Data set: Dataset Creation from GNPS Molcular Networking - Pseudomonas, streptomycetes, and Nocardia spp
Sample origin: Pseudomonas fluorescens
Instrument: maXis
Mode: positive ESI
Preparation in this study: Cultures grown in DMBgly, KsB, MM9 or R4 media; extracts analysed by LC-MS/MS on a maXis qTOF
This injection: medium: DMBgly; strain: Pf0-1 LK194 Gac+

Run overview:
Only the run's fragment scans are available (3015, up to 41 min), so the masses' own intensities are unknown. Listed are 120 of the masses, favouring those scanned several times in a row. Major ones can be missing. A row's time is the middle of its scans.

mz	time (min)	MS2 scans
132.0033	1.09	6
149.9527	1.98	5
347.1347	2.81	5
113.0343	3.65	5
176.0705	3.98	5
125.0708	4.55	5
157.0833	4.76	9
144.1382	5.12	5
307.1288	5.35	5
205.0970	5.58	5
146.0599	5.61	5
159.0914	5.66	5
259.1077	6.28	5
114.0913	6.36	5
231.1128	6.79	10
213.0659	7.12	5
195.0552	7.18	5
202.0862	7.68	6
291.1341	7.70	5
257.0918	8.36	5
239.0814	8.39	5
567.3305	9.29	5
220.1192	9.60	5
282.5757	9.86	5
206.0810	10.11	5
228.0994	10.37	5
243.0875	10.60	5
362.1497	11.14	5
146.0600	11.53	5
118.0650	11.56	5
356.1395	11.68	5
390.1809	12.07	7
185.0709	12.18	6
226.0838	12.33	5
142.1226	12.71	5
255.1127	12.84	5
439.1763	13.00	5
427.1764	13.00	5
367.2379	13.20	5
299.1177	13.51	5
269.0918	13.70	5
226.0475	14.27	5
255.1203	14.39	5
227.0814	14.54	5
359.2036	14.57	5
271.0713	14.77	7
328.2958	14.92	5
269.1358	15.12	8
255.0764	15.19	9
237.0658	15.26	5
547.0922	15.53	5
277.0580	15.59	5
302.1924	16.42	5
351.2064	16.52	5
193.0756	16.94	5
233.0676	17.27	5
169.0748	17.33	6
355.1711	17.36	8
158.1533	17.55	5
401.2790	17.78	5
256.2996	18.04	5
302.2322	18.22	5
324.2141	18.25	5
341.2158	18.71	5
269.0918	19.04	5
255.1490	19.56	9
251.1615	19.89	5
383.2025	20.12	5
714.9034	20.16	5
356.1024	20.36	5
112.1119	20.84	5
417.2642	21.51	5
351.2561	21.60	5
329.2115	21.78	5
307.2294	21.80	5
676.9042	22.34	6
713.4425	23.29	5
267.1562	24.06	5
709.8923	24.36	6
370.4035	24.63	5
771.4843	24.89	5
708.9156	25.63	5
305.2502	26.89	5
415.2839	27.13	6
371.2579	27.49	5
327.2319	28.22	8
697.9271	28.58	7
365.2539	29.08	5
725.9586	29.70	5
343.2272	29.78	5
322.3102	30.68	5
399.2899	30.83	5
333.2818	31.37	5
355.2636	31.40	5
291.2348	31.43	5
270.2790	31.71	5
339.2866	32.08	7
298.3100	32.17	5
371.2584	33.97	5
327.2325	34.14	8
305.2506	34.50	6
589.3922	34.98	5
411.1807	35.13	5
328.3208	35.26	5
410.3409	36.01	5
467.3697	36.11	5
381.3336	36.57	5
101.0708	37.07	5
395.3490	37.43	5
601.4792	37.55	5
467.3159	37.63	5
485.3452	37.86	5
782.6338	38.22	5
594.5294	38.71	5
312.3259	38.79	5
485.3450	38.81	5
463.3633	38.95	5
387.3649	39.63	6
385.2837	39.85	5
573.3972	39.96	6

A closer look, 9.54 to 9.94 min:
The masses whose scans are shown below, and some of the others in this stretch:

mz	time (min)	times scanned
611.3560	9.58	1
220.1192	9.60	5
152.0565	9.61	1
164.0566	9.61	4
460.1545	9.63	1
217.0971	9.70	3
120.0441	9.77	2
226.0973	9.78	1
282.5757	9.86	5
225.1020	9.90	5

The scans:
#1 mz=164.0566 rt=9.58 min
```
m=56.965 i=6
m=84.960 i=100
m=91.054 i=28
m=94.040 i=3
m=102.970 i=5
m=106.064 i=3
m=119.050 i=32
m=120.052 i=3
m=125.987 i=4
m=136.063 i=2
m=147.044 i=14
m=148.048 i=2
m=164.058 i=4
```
The ion is C6H6N5O+. Possibly formed in the source. Much of the strong signal is not assigned to this ion.

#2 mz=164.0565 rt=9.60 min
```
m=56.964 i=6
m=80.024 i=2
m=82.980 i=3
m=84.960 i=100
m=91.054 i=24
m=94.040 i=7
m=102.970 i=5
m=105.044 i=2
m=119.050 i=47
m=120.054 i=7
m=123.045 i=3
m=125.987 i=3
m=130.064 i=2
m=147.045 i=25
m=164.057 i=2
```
The ion is C6H6N5O+. Possibly formed in the source. Much of the strong signal is not assigned to this ion.

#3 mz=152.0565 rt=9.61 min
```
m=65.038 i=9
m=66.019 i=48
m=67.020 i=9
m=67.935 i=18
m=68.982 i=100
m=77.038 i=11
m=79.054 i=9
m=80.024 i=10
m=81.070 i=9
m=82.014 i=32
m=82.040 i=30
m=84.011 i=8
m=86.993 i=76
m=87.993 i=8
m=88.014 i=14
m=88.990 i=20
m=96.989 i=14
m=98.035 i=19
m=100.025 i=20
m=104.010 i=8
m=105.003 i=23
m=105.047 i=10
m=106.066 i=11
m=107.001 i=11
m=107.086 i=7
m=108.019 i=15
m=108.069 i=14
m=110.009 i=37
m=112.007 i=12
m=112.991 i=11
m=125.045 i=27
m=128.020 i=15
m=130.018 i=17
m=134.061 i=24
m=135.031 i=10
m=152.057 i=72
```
Best ion formula, uncertain: C5H6N5O+. Much of the strong signal is not assigned to this ion.

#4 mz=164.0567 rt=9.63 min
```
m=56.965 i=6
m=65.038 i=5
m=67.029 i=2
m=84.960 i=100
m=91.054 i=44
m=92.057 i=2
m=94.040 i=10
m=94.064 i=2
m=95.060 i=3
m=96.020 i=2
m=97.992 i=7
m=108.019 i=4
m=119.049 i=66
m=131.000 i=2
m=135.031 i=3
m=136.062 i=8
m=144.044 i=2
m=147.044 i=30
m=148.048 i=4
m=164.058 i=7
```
Fragments with one fitting formula: 94.040 C4H4N3+, 91.054 C7H7+. Possible markers: 91.054 (benzyl or tropylium).

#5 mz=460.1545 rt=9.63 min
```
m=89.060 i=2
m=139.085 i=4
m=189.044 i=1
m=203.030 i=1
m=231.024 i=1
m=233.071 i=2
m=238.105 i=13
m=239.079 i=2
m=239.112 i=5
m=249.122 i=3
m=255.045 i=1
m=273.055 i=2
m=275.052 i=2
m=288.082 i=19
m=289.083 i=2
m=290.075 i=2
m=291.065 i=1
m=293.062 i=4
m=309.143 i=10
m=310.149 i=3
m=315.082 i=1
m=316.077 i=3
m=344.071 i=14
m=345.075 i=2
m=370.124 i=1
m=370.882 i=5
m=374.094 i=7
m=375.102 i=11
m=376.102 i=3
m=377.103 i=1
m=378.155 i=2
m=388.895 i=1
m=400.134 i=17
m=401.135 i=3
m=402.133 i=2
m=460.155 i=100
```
Neutral losses: C2H4O2 to 400.134. Fragments with one fitting formula: 89.060 C4H9O2+.

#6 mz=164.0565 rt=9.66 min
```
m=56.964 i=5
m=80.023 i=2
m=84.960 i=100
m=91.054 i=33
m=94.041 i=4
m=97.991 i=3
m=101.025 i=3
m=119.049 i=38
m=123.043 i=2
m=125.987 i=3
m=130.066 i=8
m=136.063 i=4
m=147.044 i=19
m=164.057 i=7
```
Fragments with one fitting formula: 91.054 C7H7+. Possible markers: 91.054 (benzyl or tropylium).

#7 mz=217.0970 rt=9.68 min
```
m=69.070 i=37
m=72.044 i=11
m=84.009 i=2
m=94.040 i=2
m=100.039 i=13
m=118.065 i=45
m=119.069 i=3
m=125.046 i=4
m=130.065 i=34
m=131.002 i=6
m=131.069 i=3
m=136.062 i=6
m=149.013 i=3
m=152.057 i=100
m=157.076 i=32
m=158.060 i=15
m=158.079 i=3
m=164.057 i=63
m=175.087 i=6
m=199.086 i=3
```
The ion is C12H13N2O2+. (p = 1.00).
Annotated peaks: m/z 69.070 C5H9+ | m/z 72.044 C3H6NO+ | m/z 100.039 C4H6NO2+ | m/z 118.065 C8H8N+ | m/z 130.065 C9H8N+ | m/z 157.076 C10H9N2+ | m/z 158.060 C10H8NO+ | m/z 175.087 C10H11N2O+

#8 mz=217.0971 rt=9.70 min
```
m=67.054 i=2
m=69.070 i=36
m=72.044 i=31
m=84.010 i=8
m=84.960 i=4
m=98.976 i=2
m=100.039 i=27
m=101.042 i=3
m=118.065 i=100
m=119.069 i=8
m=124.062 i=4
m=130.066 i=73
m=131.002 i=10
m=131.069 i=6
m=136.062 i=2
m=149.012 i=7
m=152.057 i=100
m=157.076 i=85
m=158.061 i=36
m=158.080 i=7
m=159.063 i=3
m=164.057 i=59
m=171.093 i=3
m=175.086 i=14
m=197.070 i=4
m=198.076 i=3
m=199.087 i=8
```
[M+H]+ of C12H12N2O2; a weak lead is N-Acetyl-beta-oxotryptamine, CC(=O)NCC(=O)c1c[nH]c2ccccc12 or something close to it. (p = 0.51).
Ranked candidates for C12H12N2O2 [M+H]+: N-Acetyl-beta-oxotryptamine, CC(=O)NCC(=O)c1c[nH]c2ccccc12 42% | N-[(1S)-1-(1H-indol-3-yl)-2-oxoethyl]acetamide, CC(=O)NC(C=O)c1c[nH]c2ccccc12 4% | other 54%
Annotated peaks: m/z 69.070 C5H9+ | m/z 72.044 C3H6NO+ | m/z 100.039 C4H6NO2+ | m/z 118.065 C8H8N+ | m/z 130.066 C9H8N+ | m/z 157.076 C10H9N2+ | m/z 158.061 C10H8NO+ | m/z 175.086 C10H11N2O+ | m/z 199.087 C12H11N2O+

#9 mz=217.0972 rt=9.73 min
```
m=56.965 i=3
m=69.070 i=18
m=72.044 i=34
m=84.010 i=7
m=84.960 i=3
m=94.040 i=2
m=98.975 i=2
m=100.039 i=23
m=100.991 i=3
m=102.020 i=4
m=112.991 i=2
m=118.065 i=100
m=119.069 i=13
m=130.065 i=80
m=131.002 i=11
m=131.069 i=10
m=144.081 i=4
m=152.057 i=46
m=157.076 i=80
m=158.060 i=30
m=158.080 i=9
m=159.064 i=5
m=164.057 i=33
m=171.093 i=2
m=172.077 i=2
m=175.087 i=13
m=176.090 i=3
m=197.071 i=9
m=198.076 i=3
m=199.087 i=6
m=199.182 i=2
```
[M+H]+ of C12H12N2O2; a weak lead is N-Acetyl-beta-oxotryptamine, CC(=O)NCC(=O)c1c[nH]c2ccccc12 or something close to it. (p = 0.51).
Ranked candidates for C12H12N2O2 [M+H]+: N-Acetyl-beta-oxotryptamine, CC(=O)NCC(=O)c1c[nH]c2ccccc12 42% | N-[(1S)-1-(1H-indol-3-yl)-2-oxoethyl]acetamide, CC(=O)NC(C=O)c1c[nH]c2ccccc12 4% | other 54%
Annotated peaks: m/z 69.070 C5H9+ | m/z 72.044 C3H6NO+ | m/z 100.039 C4H6NO2+ | m/z 118.065 C8H8N+ | m/z 130.065 C9H8N+ | m/z 157.076 C10H9N2+ | m/z 158.060 C10H8NO+ | m/z 164.057 C8H8N2O2+• | m/z 175.087 C10H11N2O+ | m/z 199.087 C12H11N2O+

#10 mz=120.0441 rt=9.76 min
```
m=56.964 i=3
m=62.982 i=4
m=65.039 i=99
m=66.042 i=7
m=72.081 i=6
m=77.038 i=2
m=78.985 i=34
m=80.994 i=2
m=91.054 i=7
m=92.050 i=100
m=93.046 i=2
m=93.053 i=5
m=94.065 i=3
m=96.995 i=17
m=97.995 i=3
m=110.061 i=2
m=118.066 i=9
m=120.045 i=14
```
The ion is C7H6NO+. (p = 1.00).
Annotated peaks: m/z 65.039 C5H5+ | m/z 92.050 C6H6N+ | m/z 120.045 C7H6NO+ (precursor)

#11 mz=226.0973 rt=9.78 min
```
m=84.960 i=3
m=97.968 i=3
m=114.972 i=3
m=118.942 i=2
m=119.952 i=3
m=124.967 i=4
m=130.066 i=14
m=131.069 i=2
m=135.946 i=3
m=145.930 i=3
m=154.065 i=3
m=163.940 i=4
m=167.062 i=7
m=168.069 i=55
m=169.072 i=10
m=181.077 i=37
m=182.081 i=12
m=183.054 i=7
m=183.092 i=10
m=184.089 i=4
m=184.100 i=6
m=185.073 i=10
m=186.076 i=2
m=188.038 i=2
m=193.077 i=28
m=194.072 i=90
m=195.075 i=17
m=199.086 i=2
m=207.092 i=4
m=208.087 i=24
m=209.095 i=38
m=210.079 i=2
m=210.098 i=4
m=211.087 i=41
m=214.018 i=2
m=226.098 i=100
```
C13H12N3O+; most likely C13H11N3O as [M+H]+. No structure assigned. (p = 0.81).
Annotated peaks: m/z 130.066 C9H8N+ | m/z 167.062 C11H7N2+ | m/z 168.069 C11H8N2+• | m/z 181.077 C12H9N2+ | m/z 183.092 C12H11N2+ | m/z 194.072 C12H8N3+ | m/z 208.087 C13H10N3+ | m/z 209.095 C13H11N3+• | m/z 226.098 C13H12N3O+ (precursor)

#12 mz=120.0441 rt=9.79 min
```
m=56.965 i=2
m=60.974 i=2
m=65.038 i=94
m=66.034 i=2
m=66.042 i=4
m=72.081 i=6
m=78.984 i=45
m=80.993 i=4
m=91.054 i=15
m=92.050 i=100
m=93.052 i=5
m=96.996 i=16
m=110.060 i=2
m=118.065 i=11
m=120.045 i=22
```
The ion is C7H6NO+. (p = 1.00).
Annotated peaks: m/z 65.038 C5H5+ | m/z 92.050 C6H6N+ | m/z 120.045 C7H6NO+ (precursor)

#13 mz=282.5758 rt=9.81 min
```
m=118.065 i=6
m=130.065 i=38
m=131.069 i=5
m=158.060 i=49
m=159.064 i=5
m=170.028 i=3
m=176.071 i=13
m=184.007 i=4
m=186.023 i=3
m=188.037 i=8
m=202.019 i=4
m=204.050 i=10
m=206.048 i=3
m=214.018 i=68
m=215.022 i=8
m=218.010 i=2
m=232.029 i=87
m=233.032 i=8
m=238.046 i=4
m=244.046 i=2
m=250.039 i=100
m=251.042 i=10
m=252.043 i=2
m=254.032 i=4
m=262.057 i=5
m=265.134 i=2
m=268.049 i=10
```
Not annotated.

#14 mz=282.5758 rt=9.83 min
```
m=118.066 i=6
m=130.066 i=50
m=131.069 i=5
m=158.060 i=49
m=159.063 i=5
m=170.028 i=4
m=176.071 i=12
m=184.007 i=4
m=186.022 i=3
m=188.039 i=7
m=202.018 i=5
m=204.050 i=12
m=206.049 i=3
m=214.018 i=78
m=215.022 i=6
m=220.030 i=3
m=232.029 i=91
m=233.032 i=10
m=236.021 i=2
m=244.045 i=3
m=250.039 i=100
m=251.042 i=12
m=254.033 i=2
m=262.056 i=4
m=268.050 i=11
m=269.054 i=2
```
Unassigned.

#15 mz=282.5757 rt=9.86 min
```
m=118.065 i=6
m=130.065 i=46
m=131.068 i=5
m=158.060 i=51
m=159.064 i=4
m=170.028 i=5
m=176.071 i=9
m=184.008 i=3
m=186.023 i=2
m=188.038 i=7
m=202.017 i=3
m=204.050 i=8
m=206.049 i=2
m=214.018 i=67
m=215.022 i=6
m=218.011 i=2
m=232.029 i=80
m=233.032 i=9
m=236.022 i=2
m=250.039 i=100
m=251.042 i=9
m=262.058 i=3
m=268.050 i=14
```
No annotation.

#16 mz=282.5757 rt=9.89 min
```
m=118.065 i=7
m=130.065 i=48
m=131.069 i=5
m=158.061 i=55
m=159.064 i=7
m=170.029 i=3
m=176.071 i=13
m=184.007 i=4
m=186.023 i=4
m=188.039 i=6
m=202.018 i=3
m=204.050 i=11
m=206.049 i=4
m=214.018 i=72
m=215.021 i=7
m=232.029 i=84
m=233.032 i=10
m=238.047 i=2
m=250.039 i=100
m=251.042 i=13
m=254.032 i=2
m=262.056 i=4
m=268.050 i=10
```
No annotation.

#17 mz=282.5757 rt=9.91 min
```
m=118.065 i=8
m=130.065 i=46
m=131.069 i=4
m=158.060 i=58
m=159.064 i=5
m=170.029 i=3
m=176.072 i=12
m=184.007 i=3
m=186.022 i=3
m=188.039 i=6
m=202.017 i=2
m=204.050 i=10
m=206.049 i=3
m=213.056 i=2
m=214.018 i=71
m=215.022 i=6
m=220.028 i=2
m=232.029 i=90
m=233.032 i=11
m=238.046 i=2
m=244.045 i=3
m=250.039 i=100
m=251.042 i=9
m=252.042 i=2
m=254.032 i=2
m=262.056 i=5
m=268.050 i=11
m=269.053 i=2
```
Unknown.

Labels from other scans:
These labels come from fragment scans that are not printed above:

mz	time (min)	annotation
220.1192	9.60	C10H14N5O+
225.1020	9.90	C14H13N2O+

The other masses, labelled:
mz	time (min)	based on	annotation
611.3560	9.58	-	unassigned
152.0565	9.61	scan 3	tentatively C5H6N5O+ (the spectrum may be mixed)
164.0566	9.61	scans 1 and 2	probably C6H6N5O+ (the spectrum may be mixed)
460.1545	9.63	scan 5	unassigned
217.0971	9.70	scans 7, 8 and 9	tentatively N-Acetyl-beta-oxotryptamine or an isomer, C12H12N2O2 [M+H]+
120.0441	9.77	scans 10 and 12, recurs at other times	C7H6NO+ (perhaps background, or a peak's tail)
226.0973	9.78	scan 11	probably C13H11N3O [M+H]+
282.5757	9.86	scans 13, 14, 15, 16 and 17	unassigned